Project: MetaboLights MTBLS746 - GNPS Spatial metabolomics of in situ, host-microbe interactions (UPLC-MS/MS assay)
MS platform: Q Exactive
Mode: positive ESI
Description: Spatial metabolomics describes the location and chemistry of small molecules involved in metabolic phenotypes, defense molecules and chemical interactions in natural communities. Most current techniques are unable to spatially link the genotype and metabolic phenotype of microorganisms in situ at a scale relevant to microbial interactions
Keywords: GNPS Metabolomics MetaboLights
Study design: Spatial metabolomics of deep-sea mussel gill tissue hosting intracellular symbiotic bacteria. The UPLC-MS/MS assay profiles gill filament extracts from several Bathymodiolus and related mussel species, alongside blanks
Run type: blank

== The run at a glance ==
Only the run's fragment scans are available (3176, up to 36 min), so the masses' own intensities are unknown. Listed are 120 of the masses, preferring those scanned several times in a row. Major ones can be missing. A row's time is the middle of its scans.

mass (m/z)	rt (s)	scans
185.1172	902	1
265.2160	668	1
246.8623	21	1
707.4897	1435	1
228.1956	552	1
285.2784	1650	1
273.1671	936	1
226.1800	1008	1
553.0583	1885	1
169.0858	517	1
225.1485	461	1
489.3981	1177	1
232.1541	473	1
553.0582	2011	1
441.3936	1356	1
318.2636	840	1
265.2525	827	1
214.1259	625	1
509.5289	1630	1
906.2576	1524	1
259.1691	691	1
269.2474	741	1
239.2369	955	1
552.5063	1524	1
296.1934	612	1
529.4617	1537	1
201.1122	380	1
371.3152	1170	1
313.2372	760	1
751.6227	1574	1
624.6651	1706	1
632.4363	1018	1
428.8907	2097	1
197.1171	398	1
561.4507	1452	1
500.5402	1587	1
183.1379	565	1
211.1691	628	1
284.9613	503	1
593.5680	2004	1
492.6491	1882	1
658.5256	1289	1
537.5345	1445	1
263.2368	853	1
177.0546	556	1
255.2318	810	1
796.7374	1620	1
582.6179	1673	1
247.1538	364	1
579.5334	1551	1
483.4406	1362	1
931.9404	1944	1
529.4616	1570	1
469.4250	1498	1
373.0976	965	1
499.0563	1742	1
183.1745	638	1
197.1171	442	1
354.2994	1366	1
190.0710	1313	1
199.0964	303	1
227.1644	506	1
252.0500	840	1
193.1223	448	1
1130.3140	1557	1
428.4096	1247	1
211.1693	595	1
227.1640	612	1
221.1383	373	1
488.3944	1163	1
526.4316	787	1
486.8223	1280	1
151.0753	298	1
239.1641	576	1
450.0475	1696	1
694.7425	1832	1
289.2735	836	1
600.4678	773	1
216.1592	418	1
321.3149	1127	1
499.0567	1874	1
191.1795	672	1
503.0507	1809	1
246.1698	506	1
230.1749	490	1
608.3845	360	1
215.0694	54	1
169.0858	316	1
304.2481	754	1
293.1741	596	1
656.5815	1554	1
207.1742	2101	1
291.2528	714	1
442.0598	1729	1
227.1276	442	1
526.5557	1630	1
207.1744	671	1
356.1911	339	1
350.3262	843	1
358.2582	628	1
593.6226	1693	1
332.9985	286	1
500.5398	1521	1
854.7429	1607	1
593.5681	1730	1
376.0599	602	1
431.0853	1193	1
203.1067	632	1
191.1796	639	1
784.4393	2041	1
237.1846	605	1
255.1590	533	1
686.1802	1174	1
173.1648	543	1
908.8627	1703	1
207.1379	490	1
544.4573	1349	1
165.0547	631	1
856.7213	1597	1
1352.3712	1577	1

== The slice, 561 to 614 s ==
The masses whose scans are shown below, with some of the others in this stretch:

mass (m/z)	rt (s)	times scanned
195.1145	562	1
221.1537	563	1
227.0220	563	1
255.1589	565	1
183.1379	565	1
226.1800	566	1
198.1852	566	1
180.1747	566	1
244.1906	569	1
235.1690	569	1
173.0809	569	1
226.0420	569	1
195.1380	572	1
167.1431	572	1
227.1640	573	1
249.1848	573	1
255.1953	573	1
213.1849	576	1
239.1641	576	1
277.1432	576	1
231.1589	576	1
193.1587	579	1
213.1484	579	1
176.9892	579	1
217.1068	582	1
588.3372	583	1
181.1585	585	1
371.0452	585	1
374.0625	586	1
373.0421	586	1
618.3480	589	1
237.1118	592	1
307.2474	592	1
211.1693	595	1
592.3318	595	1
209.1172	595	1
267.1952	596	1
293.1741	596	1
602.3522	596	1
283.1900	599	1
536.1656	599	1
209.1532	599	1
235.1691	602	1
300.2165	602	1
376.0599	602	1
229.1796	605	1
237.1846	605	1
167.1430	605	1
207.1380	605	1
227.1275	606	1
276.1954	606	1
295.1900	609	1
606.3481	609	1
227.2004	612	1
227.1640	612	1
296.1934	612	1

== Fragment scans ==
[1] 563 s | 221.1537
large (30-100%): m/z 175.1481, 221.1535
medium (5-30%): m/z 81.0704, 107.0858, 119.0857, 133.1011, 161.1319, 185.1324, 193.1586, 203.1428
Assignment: The ion is C14H21O2+.
Fragment ions:
  221.1535 C14H21O2+ precursor
  203.1428 C14H19O+ (H2O lost)
  193.1586 C13H21O+ (CO lost)
  185.1324 C14H17+ (2 H2O lost)
  175.1481 C13H19+ (CH2O2 lost)
  133.1011 C10H13+ (C4H8O2 lost)
  119.0857 C9H11+
  107.0858 C8H11+
  81.0704 C6H9+

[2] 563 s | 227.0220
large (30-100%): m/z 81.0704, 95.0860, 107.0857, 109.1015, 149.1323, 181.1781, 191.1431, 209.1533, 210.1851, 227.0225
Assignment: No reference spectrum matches. No confident formula.

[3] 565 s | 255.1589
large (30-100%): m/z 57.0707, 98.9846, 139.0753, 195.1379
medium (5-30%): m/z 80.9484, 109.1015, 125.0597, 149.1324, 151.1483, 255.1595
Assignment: The ion is C14H23O4+.
Fragment ions:
  255.1595 C14H23O4+ precursor
  195.1379 C12H19O2+ (C2H4O2 lost)
  151.1483 C11H19+
  149.1324 C11H17+
  139.0753 C8H11O2+
  125.0597 C7H9O2+
  109.1015 C8H13+
  57.0707 C4H9+

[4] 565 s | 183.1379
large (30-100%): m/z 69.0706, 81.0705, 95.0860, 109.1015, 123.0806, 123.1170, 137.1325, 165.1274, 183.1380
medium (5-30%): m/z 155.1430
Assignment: Likely formula C11H18O2 ([M+H]+, ion C11H19O2+).
Fragment ions:
  183.1380 C11H19O2+ precursor
  165.1274 C11H17O+ (H2O lost)
  155.1430 C10H19O+ (CO lost)
  137.1325 C10H17+ (CH2O2 lost)
  123.1170 C9H15+ (C2H4O2 lost)
  123.0806 C8H11O+ (C3H8O lost)
  109.1015 C8H13+ (C3H6O2 lost)
  95.0860 C7H11+ (C4H8O2 lost)
  81.0705 C6H9+
  69.0706 C5H9+

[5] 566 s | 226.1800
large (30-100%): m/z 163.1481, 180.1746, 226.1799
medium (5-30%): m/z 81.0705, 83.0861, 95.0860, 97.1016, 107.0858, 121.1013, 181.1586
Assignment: The ion is C13H24NO2+.
Fragment ions:
  226.1799 C13H24NO2+ precursor
  181.1586 C12H21O+ (CH3NO lost)
  180.1746 C12H22N+ (CH2O2 lost)
  163.1481 C12H19+ (CH5NO2 lost)
  121.1013 C9H13+
  107.0858 C8H11+
  97.1016 C7H13+
  95.0860 C7H11+
  83.0861 C6H11+
  81.0705 C6H9+

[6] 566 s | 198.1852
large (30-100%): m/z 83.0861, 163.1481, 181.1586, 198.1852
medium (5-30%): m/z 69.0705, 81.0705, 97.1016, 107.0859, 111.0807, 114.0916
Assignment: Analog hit: 12-Hydroxy lauric acid | O=C(O)CCCCCCCCCCCO | [M+H-H2O]+ | delta -0.9840 | +HN -O. That gives C12H24NO+. Probably O replaced by NH (such as acid to amide); the site is not known. The scaffold is a hypothesis.
Fragment ions:
  198.1852 C12H24NO+ precursor
  181.1586 C12H21O+ (NH3 lost)
  163.1481 C12H19+ (H2O + NH3 lost)
  114.0916 C6H12NO+ (C6H12 lost)
  111.0807 C7H11O+ (C5H13N lost)
  107.0859 C8H11+
  97.1016 C7H13+
  83.0861 C6H11+
  81.0705 C6H9+
  69.0705 C5H9+

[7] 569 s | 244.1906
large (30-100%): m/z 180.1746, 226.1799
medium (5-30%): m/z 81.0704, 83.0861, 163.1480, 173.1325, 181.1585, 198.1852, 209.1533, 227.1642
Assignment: Likely formula C13H25NO3 ([M+H]+, ion C13H26NO3+).
Ranked candidates for C13H25NO3 [M+H]+:
  13-amino-13-oxotridecanoic acid, NC(=O)CCCCCCCCCCCC(=O)O (in silico): 0.21
  not listed: 0.79
Fragment ions:
  227.1642 C13H23O3+ (NH3 lost)
  226.1799 C13H24NO2+ (H2O lost)
  209.1533 C13H21O2+ (H2O + NH3 lost)
  198.1852 C12H24NO+ (CH2O2 lost)
  181.1585 C12H21O+ (CH5NO2 lost)
  180.1746 C12H22N+ (CH2O2 + H2O lost)
  173.1325 C13H17+
  163.1480 C12H19+
  83.0861 C6H11+
  81.0704 C6H9+

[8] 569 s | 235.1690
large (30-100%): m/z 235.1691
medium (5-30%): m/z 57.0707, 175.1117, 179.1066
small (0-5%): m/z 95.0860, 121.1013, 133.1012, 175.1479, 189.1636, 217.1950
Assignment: The ion is C15H23O2+.
Fragment ions:
  235.1691 C15H23O2+ precursor
  189.1636 C14H21+ (CH2O2 lost)
  179.1066 C11H15O2+ (C4H8 lost)
  175.1479 C13H19+ (C2H4O2 lost)
  175.1117 C12H15O+ (C3H8O lost)
  133.1012 C10H13+
  121.1013 C9H13+
  95.0860 C7H11+
  57.0707 C4H9+

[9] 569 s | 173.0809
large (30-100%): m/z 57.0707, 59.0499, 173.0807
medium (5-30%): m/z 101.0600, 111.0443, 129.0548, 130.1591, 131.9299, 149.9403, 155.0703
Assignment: The ion is C8H13O4+.
Fragment ions:
  173.0807 C8H13O4+ precursor
  155.0703 C8H11O3+ (H2O lost)
  129.0548 C6H9O3+ (C2H4O lost)
  111.0443 C6H7O2+ (C2H6O2 lost)
  101.0600 C5H9O2+ (C3H4O2 lost)
  59.0499 C3H7O+
  57.0707 C4H9+

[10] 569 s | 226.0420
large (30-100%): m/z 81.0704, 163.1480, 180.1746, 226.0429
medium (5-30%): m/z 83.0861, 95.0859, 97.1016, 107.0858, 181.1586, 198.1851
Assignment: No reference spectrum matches. No confident formula.

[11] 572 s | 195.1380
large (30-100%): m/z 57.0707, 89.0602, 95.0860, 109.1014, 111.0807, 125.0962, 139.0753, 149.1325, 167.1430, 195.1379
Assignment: The ion is C12H19O2+.
Fragment ions:
  195.1379 C12H19O2+ precursor
  167.1430 C11H19O+ (CO lost)
  149.1325 C11H17+ (CH2O2 lost)
  139.0753 C8H11O2+ (C4H8 lost)
  125.0962 C8H13O+ (C4H6O lost)
  111.0807 C7H11O+ (C5H8O lost)
  109.1014 C8H13+ (C4H6O2 lost)
  95.0860 C7H11+
  57.0707 C4H9+

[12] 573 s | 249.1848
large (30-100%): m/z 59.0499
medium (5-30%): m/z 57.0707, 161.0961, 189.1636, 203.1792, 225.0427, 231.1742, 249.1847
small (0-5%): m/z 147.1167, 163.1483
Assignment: The ion is C16H25O2+.
Fragment ions:
  249.1847 C16H25O2+ precursor
  231.1742 C16H23O+ (H2O lost)
  203.1792 C15H23+ (CH2O2 lost)
  189.1636 C14H21+ (C2H4O2 lost)
  163.1483 C12H19+ (C4H6O2 lost)
  161.0961 C11H13O+ (C5H12O lost)
  147.1167 C11H15+
  59.0499 C3H7O+
  57.0707 C4H9+

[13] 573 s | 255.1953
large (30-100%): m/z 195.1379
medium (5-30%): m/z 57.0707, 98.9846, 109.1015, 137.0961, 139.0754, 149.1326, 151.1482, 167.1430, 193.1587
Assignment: The ion is C15H27O3+.
Fragment ions:
  195.1379 C12H19O2+ (C3H8O lost)
  193.1587 C13H21O+ (C2H6O2 lost)
  167.1430 C11H19O+ (C4H8O2 lost)
  151.1482 C11H19+
  149.1326 C11H17+
  139.0754 C8H11O2+
  137.0961 C9H13O+
  109.1015 C8H13+
  57.0707 C4H9+

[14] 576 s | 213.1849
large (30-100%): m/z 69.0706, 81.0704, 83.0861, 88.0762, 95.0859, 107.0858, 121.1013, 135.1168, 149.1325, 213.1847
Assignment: Likely formula C13H24O2 ([M+H]+, ion C13H25O2+).
Fragment ions:
  213.1847 C13H25O2+ precursor
  149.1325 C11H17+
  135.1168 C10H15+
  107.0858 C8H11+
  95.0859 C7H11+
  83.0861 C6H11+
  81.0704 C6H9+
  69.0706 C5H9+

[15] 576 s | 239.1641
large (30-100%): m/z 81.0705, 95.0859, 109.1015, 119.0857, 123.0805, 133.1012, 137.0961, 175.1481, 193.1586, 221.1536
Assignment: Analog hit: FA 13:1;O2 | [M+H-H2O]+ | delta +12.0000 | +C. Ion formula C14H23O3+. Treat the relationship as a lead only.
Fragment ions:
  193.1586 C13H21O+ (CH2O2 lost)
  175.1481 C13H19+ (CH2O2 + H2O lost)
  137.0961 C9H13O+
  133.1012 C10H13+
  123.0805 C8H11O+
  119.0857 C9H11+
  109.1015 C8H13+
  95.0859 C7H11+
  81.0705 C6H9+

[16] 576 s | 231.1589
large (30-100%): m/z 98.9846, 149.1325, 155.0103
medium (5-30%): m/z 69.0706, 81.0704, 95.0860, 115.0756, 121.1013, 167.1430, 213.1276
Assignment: The ion is C12H23O4+.

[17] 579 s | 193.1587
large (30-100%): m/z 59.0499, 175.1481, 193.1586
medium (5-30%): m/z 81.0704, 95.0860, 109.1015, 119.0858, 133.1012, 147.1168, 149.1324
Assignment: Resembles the [M+H-2H2O]+ spectrum of 12-Hydroxy lauric acid (O=C(O)CCCCCCCCCCCO, m/z 181.1587); the precursor differs by +C. That gives C13H21O+. The scaffold is a hypothesis.
Fragment ions:
  193.1586 C13H21O+ precursor
  175.1481 C13H19+ (H2O lost)
  149.1324 C11H17+ (C2H4O lost)
  147.1168 C11H15+ (C2H6O lost)
  133.1012 C10H13+ (C3H8O lost)
  119.0858 C9H11+ (C4H10O lost)
  109.1015 C8H13+ (C5H8O lost)
  95.0860 C7H11+ (C6H10O lost)
  81.0704 C6H9+
  59.0499 C3H7O+

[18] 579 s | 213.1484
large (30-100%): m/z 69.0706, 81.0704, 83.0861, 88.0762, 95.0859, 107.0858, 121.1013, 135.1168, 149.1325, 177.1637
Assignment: The ion is C12H21O3+.
Fragment ions:
  149.1325 C11H17+ (CH2O2 + H2O lost)
  135.1168 C10H15+ (C2H6O3 lost)
  121.1013 C9H13+ (C3H8O3 lost)
  107.0858 C8H11+
  95.0859 C7H11+
  83.0861 C6H11+
  81.0704 C6H9+
  69.0706 C5H9+

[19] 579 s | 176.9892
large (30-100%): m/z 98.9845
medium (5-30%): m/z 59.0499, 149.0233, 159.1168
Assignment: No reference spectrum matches. No confident formula.

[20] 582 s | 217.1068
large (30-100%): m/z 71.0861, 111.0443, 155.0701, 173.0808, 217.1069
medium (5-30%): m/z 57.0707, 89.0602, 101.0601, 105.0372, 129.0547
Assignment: Tentatively Lactone G (AA-DEG), O=C1CCCCC(=O)OCCOCCO1 or a related isomer (C10H16O5, [M+H]+).
Ranked candidates for C10H16O5 [M+H]+:
  Lactone G (AA-DEG), O=C1CCCCC(=O)OCCOCCO1: 0.30
  not listed: 0.70
Fragment ions:
  217.1069 C10H17O5+ precursor
  173.0808 C8H13O4+ (C2H4O lost)
  155.0701 C8H11O3+ (C2H6O2 lost)
  129.0547 C6H9O3+ (C4H8O2 lost)
  111.0443 C6H7O2+
  101.0601 C5H9O2+
  89.0602 C4H9O2+
  71.0861 C5H11+
  57.0707 C4H9+

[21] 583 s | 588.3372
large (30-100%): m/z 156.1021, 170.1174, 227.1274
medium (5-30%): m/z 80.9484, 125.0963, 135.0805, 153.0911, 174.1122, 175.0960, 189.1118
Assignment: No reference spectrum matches. No confident formula. Low-mass fragments fit 156.1021 C8H14NO2+, 135.0805 C9H11O+, 125.0963 C8H13O+.

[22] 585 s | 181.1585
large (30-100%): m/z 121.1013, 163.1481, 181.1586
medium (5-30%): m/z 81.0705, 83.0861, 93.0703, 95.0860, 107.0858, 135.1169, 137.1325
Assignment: The ion is C12H21O+.
Fragment ions:
  181.1586 C12H21O+ precursor
  163.1481 C12H19+ (H2O lost)
  137.1325 C10H17+ (C2H4O lost)
  135.1169 C10H15+ (C2H6O lost)
  121.1013 C9H13+ (C3H8O lost)
  107.0858 C8H11+ (C4H10O lost)
  95.0860 C7H11+ (C5H10O lost)
  93.0703 C7H9+ (C5H12O lost)
  83.0861 C6H11+ (C6H10O lost)
  81.0705 C6H9+

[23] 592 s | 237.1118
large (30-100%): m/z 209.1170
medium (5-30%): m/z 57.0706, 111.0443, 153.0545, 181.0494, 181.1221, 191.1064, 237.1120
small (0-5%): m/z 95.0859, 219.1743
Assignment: The ion is C13H17O4+.
Fragment ions:
  237.1120 C13H17O4+ precursor
  209.1170 C12H17O3+ (CO lost)
  191.1064 C12H15O2+ (CH2O2 lost)
  181.1221 C11H17O2+ (C2O2 lost)
  181.0494 C9H9O4+ (C4H8 lost)
  153.0545 C8H9O3+ (C5H8O lost)
  111.0443 C6H7O2+
  95.0859 C7H11+
  57.0706 C4H9+

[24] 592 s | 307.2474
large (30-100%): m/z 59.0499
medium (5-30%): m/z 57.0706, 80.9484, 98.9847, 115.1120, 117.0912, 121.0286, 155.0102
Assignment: Likely formula C16H34O5 ([M+H]+, ion C16H35O5+).
Fragment ions:
  117.0912 C6H13O2+
  115.1120 C7H15O+
  59.0499 C3H7O+
  57.0706 C4H9+

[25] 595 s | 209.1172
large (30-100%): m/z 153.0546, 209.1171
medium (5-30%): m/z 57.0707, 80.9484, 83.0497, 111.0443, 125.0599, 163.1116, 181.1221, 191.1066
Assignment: The ion is C12H17O3+.
Fragment ions:
  209.1171 C12H17O3+ precursor
  191.1066 C12H15O2+ (H2O lost)
  181.1221 C11H17O2+ (CO lost)
  163.1116 C11H15O+ (CH2O2 lost)
  153.0546 C8H9O3+ (C4H8 lost)
  125.0599 C7H9O2+ (C5H8O lost)
  111.0443 C6H7O2+ (C6H10O lost)
  83.0497 C5H7O+
  57.0707 C4H9+

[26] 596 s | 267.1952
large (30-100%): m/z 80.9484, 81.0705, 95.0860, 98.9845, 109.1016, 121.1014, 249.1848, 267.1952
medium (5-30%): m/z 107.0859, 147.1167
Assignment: The ion is C16H27O3+.
Fragment ions:
  267.1952 C16H27O3+ precursor
  249.1848 C16H25O2+ (H2O lost)
  147.1167 C11H15+
  121.1014 C9H13+
  109.1016 C8H13+
  107.0859 C8H11+
  95.0860 C7H11+
  81.0705 C6H9+

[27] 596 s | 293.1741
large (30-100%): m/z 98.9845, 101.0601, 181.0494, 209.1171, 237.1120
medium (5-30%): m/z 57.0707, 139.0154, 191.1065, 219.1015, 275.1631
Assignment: Likely formula C17H24O4 ([M+H]+, ion C17H25O4+).
Fragment ions:
  237.1120 C13H17O4+ (C4H8 lost)
  219.1015 C13H15O3+ (C4H10O lost)
  209.1171 C12H17O3+ (C5H8O lost)
  191.1065 C12H15O2+
  181.0494 C9H9O4+
  101.0601 C5H9O2+
  57.0707 C4H9+

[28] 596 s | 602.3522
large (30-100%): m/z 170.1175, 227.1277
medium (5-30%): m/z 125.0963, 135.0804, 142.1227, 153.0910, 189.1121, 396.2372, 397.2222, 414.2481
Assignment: Tentative composition C30H52NO11+.
Fragment ions:
  414.2481 C21H36NO7+
  397.2222 C21H33O7+
  227.1277 C12H19O4+
  189.1121 C9H17O4+
  170.1175 C9H16NO2+
  153.0910 C9H13O2+
  142.1227 C8H16NO+
  135.0804 C9H11O+
  125.0963 C8H13O+

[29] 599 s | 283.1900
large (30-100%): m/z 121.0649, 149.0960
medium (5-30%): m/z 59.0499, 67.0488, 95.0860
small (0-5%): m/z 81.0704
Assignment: Likely formula C16H26O4 ([M+H]+, ion C16H27O4+).
Fragment ions:
  149.0960 C10H13O+
  121.0649 C8H9O+
  95.0860 C7H11+
  81.0704 C6H9+
  59.0499 C3H7O+

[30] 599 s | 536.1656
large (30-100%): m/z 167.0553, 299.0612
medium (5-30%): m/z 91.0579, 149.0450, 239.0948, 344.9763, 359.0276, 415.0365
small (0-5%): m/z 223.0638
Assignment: Reads as siloxane background ion.

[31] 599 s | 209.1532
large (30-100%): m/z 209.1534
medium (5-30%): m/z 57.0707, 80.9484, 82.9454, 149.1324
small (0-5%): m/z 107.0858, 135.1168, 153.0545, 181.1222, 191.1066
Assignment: The ion is C13H21O2+.
Fragment ions:
  209.1534 C13H21O2+ precursor
  181.1222 C11H17O2+ (C2H4 lost)
  149.1324 C11H17+ (C2H4O2 lost)
  135.1168 C10H15+ (C3H6O2 lost)
  107.0858 C8H11+
  57.0707 C4H9+

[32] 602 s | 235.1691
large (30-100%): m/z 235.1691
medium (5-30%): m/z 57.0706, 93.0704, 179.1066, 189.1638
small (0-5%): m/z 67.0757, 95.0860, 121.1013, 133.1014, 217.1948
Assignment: The ion is C15H23O2+.
Ranked candidates for C15H22O2 [M+H]+:
  Valerenic acid, CC(=CC1CCC(C)C2CCC(C)=C12)C(=O)O: 0.48
  Zizanoic acid, C=C1C2CCC(C(=O)O)C23CCC(C3)C1(C)C: 0.05
  not listed: 0.47
Fragment ions:
  235.1691 C15H23O2+ precursor
  189.1638 C14H21+ (CH2O2 lost)
  179.1066 C11H15O2+ (C4H8 lost)
  133.1014 C10H13+
  121.1013 C9H13+
  95.0860 C7H11+
  93.0704 C7H9+
  57.0706 C4H9+

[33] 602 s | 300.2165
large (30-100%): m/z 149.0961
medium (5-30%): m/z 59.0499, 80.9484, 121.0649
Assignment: Elutes with scan 29, and together they fit one molecule, C16H26O4, as [M+H]+ there and [M+NH4]+ here. That would make the ion C16H30NO4+.
Fragment ions:
  149.0961 C10H13O+
  121.0649 C8H9O+
  59.0499 C3H7O+

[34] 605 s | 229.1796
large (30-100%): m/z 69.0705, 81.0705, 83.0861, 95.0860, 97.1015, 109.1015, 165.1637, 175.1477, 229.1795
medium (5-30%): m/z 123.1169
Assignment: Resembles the [M+H-H2O]+ spectrum of Dodecanedioic acid (O=C(O)CCCCCCCCCCC(=O)O, m/z 213.1485); the precursor differs by +CH4. That gives C13H25O3+. The scaffold is a hypothesis.
Fragment ions:
  229.1795 C13H25O3+ precursor
  175.1477 C13H19+ (3 H2O lost)
  165.1637 C12H21+ (CH2O2 + H2O lost)
  123.1169 C9H15+
  109.1015 C8H13+
  97.1015 C7H13+
  95.0860 C7H11+
  83.0861 C6H11+
  81.0705 C6H9+
  69.0705 C5H9+

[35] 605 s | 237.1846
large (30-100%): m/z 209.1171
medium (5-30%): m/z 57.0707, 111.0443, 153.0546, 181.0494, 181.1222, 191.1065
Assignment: Likely formula C15H24O2 ([M+H]+, ion C15H25O2+). Much of the strong signal is not assigned to this ion.

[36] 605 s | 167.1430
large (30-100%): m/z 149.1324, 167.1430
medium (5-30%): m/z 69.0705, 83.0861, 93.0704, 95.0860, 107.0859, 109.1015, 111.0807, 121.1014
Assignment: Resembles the [M+H-2H2O]+ spectrum of 12-Hydroxy lauric acid (O=C(O)CCCCCCCCCCCO, m/z 181.1587); the precursor differs by -CH2. That gives C11H19O+. The link is tentative.
Fragment ions:
  167.1430 C11H19O+ precursor
  149.1324 C11H17+ (H2O lost)
  121.1014 C9H13+ (C2H6O lost)
  111.0807 C7H11O+ (C4H8 lost)
  109.1015 C8H13+ (C3H6O lost)
  107.0859 C8H11+ (C3H8O lost)
  95.0860 C7H11+ (C4H8O lost)
  93.0704 C7H9+ (C4H10O lost)
  83.0861 C6H11+ (C5H8O lost)
  69.0705 C5H9+ (C6H10O lost)

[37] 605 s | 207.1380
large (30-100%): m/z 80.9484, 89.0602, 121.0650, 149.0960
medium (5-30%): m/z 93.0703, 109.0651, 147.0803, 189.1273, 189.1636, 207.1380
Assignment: The ion is C13H19O2+.
Fragment ions:
  207.1380 C13H19O2+ precursor
  189.1273 C13H17O+ (H2O lost)
  149.0960 C10H13O+ (C3H6O lost)
  147.0803 C10H11O+ (C3H8O lost)
  121.0650 C8H9O+ (C5H10O lost)
  109.0651 C7H9O+ (C6H10O lost)
  93.0703 C7H9+

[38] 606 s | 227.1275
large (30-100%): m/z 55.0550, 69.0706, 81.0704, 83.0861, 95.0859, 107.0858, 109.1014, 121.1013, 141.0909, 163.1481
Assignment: The ion is C12H19O4+. Possibly formed in the source.
Fragment ions:
  141.0909 C8H13O2+ (C4H6O2 lost)
  121.1013 C9H13+
  109.1014 C8H13+
  107.0858 C8H11+
  95.0859 C7H11+
  83.0861 C6H11+
  81.0704 C6H9+
  69.0706 C5H9+
  55.0550 C4H7+

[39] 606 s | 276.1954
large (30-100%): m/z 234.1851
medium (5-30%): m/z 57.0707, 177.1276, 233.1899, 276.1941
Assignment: The ion is C17H26NO2+.
Fragment ions:
  276.1941 C17H26NO2+ precursor
  234.1851 C15H24NO+ (C2H2O lost)
  233.1899 C16H25O+ (HNCO lost)
  177.1276 C12H17O+ (C5H9NO lost)
  57.0707 C4H9+

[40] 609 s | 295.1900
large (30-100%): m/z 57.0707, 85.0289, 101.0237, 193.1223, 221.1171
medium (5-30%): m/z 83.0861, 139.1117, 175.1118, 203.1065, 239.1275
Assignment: Likely formula C17H26O4 ([M+H]+, ion C17H27O4+).
Fragment ions:
  239.1275 C13H19O4+ (C4H8 lost)
  221.1171 C13H17O3+ (C4H10O lost)
  193.1223 C12H17O2+
  175.1118 C12H15O+
  139.1117 C9H15O+
  101.0237 C4H5O3+
  85.0289 C4H5O2+
  83.0861 C6H11+
  57.0707 C4H9+

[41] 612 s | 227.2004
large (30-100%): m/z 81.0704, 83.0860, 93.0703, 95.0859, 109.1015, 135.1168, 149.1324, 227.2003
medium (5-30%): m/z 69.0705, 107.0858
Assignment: Likely formula C14H26O2 ([M+H]+, ion C14H27O2+).
Fragment ions:
  227.2003 C14H27O2+ precursor
  149.1324 C11H17+
  109.1015 C8H13+
  107.0858 C8H11+
  95.0859 C7H11+
  93.0703 C7H9+
  83.0860 C6H11+
  81.0704 C6H9+
  69.0705 C5H9+

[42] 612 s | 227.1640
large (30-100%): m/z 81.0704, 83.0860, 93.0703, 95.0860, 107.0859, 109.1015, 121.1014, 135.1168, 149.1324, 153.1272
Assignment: The ion is C13H23O3+.
Fragment ions:
  153.1272 C10H17O+ (C3H6O2 lost)
  149.1324 C11H17+ (C2H6O3 lost)
  135.1168 C10H15+ (C3H8O3 lost)
  121.1014 C9H13+
  109.1015 C8H13+
  107.0859 C8H11+
  95.0860 C7H11+
  93.0703 C7H9+
  83.0860 C6H11+
  81.0704 C6H9+

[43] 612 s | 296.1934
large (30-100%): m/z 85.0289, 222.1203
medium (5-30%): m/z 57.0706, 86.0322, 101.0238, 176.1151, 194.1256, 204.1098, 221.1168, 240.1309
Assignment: Tentative composition C17H27O4+. What was isolated is the M+1 isotope of that ion.

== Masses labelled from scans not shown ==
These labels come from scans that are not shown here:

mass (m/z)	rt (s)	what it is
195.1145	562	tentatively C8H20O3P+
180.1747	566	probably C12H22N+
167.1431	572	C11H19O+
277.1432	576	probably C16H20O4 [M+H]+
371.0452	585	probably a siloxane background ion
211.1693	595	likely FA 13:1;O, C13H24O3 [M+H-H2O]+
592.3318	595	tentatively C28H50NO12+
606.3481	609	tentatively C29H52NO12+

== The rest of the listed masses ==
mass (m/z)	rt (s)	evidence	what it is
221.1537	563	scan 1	C14H21O2+
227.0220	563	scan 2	not assigned
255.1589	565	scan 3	C14H23O4+
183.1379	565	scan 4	probably C11H18O2 [M+H]+
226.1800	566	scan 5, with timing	probably [M+H-H2O]+ of the molecule that gives 244.1906 (C13H25NO3)
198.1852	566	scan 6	C12H24NO+
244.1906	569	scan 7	probably C13H25NO3 [M+H]+
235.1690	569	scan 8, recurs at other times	C15H23O2+ (perhaps background, or a peak's tail)
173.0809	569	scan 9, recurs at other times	C8H13O4+ (perhaps background, or a peak's tail)
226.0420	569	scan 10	not assigned
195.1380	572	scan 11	C12H19O2+
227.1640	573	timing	probably [M+H-NH3]+ of the molecule that gives 244.1906 (C13H25NO3)
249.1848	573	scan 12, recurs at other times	C16H25O2+ (perhaps background, or a peak's tail)
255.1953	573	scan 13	C15H27O3+
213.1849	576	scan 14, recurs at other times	probably C13H24O2 [M+H]+ (perhaps background, or a peak's tail)
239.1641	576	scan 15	C14H23O3+
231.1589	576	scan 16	probably C12H23O4+
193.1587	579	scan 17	C13H21O+
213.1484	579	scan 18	C12H21O3+
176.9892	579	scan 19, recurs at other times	not assigned (perhaps background, or a peak's tail)
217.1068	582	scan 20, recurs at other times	tentatively Lactone G (AA-DEG) or an isomer, C10H16O5 [M+H]+, usually a lab contaminant (perhaps background, or a peak's tail)
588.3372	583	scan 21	not assigned
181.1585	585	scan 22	C12H21O+
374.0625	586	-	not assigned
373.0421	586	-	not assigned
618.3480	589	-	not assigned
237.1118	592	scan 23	C13H17O4+
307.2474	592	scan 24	probably C16H34O5 [M+H]+
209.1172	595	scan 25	C12H17O3+
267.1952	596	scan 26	C16H27O3+
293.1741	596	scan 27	probably C17H24O4 [M+H]+
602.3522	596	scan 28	tentatively C30H52NO11+
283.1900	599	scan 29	probably C16H26O4 [M+H]+
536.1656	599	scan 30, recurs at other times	probably a siloxane background ion (perhaps background, or a peak's tail)
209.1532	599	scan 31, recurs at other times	C13H21O2+ (perhaps background, or a peak's tail)
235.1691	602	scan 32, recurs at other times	C15H23O2+ (perhaps background, or a peak's tail)
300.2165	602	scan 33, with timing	probably [M+NH4]+ of the molecule that gives 283.1900 (C16H26O4)
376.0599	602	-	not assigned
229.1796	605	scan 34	C13H25O3+
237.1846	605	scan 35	probably C15H24O2 [M+H]+ (the spectrum may be mixed)
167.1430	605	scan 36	C11H19O+
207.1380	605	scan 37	C13H19O2+
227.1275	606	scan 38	C12H19O4+
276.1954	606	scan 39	C17H26NO2+
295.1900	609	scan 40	probably C17H26O4 [M+H]+
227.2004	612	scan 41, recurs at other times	probably C14H26O2 [M+H]+ (perhaps background, or a peak's tail)
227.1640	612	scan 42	C13H23O3+
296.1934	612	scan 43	perhaps an isotope peak of C17H27O4+

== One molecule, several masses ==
- At 569 s, 3 masses probably come from one molecule, C13H25NO3: 244.1906 [M+H]+, 226.1800 [M+H-H2O]+ and 227.1640 [M+H-NH3]+.
- At 599 s, 2 masses probably come from one molecule, C16H26O4: 283.1900 [M+H]+ and 300.2165 [M+NH4]+.